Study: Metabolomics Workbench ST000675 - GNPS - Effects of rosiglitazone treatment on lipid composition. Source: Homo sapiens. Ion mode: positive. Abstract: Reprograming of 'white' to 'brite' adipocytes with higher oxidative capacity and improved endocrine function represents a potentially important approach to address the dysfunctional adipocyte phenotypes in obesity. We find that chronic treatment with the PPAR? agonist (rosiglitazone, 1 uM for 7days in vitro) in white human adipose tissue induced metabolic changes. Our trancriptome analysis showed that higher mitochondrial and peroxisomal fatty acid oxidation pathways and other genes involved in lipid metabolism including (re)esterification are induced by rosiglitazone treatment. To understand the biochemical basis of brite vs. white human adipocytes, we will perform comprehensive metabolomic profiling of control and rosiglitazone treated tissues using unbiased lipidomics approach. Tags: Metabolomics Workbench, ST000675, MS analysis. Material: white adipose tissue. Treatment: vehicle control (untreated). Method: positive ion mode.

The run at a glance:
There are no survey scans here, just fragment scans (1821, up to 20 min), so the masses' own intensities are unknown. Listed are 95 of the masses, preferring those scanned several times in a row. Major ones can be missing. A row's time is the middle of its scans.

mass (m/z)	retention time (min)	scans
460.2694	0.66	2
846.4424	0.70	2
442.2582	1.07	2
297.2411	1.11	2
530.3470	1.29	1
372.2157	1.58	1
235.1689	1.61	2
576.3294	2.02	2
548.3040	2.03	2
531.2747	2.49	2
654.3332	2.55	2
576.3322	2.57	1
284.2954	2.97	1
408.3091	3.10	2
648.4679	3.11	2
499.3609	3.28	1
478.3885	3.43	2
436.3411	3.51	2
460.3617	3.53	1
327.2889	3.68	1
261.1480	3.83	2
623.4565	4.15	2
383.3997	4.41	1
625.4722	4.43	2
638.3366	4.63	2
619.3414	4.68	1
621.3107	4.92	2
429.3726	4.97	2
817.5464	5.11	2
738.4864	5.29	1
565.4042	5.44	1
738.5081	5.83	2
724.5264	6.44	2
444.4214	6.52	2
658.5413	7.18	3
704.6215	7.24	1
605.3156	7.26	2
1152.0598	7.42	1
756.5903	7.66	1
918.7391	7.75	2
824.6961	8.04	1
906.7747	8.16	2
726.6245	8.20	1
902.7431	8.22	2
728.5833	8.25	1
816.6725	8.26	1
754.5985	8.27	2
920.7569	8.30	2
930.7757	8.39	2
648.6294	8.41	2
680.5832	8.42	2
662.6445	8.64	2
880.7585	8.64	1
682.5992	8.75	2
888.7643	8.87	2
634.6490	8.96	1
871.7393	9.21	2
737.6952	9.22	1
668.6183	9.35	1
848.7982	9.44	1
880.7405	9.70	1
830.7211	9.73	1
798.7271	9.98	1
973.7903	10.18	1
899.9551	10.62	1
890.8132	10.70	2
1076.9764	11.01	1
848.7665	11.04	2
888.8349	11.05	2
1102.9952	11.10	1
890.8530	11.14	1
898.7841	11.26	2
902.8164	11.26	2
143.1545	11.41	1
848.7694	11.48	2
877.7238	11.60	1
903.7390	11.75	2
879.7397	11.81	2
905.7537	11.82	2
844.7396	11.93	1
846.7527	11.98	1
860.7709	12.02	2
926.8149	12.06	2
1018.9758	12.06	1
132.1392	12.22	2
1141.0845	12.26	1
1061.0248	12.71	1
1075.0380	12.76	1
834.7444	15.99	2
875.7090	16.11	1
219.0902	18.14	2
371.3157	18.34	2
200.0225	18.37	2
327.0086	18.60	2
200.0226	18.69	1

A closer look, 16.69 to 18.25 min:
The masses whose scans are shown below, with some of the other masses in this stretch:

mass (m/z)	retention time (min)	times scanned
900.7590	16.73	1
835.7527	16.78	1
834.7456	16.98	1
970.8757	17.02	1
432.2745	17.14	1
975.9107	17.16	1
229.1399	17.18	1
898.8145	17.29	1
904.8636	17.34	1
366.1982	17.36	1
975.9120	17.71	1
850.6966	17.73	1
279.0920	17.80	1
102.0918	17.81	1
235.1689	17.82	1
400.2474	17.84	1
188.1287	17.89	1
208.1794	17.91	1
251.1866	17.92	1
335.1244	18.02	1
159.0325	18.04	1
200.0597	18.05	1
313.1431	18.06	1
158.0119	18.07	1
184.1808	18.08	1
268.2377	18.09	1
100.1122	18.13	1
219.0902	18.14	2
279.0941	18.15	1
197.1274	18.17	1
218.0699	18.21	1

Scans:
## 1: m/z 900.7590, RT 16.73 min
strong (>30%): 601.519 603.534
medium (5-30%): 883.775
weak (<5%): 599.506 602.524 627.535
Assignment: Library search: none. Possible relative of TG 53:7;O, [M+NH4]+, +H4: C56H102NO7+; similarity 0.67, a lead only. Formula: undetermined.

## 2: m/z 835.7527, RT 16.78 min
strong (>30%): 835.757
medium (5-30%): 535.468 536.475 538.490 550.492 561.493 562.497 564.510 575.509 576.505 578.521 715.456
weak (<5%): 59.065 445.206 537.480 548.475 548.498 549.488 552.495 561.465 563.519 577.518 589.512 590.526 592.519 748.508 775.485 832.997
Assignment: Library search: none. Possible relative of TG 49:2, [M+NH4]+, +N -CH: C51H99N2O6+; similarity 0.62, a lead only. Formula: undetermined.

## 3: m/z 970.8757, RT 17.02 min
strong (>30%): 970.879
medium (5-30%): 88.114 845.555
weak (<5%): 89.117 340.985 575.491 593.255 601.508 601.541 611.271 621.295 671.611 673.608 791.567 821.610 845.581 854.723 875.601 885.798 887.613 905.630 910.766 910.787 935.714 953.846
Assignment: Best ion formula, uncertain: C62H116NO6+.

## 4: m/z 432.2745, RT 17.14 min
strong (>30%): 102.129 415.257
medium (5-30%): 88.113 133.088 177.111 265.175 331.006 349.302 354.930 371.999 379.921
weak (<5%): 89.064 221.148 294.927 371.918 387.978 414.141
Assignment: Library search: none. Formula: undetermined. Small ions: 102.129 C6H16N+, 88.113 C5H14N+.

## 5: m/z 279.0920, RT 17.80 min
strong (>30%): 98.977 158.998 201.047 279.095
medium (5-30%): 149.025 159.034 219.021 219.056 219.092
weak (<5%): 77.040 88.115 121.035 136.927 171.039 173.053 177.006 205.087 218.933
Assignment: Reads as metal adduct ion.

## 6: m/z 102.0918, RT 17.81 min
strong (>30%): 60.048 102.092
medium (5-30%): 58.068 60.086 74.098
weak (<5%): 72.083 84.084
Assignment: Best ion formula, uncertain: C5H12NO+.

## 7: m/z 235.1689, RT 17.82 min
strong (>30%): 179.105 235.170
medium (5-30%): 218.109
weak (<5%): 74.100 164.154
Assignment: The ion is C15H23O2+. A better scan would help confirm this.

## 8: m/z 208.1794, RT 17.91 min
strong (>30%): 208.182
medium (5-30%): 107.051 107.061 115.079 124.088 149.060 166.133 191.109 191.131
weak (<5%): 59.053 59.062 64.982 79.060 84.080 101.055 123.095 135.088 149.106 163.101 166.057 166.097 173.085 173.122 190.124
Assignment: Best ion formula, uncertain: C12H22N3+. The call may need more than this one scan.

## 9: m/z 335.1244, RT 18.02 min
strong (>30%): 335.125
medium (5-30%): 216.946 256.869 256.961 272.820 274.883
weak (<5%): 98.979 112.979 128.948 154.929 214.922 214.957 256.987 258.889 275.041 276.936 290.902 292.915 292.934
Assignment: The ion is C19H20NaO4+. Another ion of the same compound would help confirm this.

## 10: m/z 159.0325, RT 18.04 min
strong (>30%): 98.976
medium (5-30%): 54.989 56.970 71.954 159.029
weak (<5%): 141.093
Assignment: Reads as inorganic or metal-containing ion.

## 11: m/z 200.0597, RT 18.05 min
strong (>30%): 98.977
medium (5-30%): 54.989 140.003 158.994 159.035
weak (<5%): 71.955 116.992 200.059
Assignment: Likely calcium adduct ion: CaC7H14NO3+.

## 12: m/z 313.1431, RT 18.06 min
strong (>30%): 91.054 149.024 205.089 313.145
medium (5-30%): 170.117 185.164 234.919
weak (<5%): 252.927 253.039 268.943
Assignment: Likely Benzyl butyl phthalate, CCCCOC(=O)c1ccccc1C(=O)OCc1ccccc1 or a close isomer (C19H20O4, [M+H]+). Class: Benzene and substituted derivatives. A better scan would help confirm this.
Peaks: 313.145: C19H21O4+ precursor; 149.024: C8H5O3+; 91.054: C7H7+

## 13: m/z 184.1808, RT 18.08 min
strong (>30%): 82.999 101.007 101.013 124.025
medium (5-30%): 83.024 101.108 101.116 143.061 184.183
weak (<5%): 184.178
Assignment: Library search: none. Formula: undetermined. Small ions: 101.108 C5H13N2+.

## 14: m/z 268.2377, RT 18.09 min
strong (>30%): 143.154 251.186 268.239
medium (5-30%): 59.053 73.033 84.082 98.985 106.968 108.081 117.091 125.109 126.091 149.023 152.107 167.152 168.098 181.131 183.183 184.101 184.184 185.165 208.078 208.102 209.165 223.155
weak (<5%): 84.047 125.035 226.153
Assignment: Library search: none. Formula: undetermined. Mass differences fit C3H9N to 209.165. Small ions: 143.154 C8H19N2+, 108.081 C7H10N+, 84.082 C5H10N+.

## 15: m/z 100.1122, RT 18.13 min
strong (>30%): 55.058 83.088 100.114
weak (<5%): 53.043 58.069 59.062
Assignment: Best ion formula, uncertain: C6H14N+. A better scan would help confirm this.

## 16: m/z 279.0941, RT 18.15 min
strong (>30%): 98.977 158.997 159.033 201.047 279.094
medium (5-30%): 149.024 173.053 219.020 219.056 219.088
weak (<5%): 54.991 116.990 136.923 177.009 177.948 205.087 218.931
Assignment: The ion is C18H16OP+. Much of the strong signal is not assigned to this ion.

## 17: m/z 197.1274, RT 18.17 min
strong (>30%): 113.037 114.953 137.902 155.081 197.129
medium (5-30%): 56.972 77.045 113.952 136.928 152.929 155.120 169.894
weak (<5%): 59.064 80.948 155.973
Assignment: Best ion formula, uncertain: C10H17N2O2+. The call may need more than this one scan.

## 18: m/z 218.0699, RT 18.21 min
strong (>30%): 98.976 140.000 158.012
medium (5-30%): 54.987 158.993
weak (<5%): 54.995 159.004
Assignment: Likely calcium adduct ion: CaC5H17NO4Na+.

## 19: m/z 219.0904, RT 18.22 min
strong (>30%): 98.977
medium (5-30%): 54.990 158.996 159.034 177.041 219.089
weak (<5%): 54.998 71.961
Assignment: Reads as metal adduct ion.

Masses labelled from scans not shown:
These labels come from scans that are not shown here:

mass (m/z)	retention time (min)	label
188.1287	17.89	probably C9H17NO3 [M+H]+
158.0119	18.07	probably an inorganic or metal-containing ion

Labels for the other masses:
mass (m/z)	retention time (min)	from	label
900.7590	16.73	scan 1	unknown
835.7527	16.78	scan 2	unknown
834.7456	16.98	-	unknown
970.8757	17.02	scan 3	tentatively C62H116NO6+
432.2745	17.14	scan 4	unknown
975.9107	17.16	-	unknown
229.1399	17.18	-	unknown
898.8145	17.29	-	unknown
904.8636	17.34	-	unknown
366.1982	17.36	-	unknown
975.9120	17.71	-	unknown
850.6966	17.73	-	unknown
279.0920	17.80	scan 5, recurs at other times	probably a metal adduct ion (perhaps background, or a peak's tail)
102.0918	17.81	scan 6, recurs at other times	tentatively C5H12NO+ (perhaps background, or a peak's tail)
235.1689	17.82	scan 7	probably C15H23O2+
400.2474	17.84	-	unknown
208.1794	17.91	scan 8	tentatively C12H22N3+
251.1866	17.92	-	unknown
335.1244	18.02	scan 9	probably C19H20NaO4+
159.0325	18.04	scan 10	probably an inorganic or metal-containing ion
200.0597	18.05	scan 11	probably a calcium adduct ion
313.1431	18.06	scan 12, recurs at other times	likely Benzyl butyl phthalate or an isomer, C19H20O4 [M+H]+, usually a lab contaminant (perhaps background, or a peak's tail)
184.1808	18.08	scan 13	unknown
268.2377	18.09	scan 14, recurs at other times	unknown (perhaps background, or a peak's tail)
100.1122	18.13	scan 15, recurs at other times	tentatively C6H14N+ (perhaps background, or a peak's tail)
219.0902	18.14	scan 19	probably a metal adduct ion
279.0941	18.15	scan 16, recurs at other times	probably C18H16OP+ (the spectrum may be mixed) (perhaps background, or a peak's tail)
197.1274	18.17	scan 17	tentatively C10H17N2O2+
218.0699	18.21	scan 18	probably a calcium adduct ion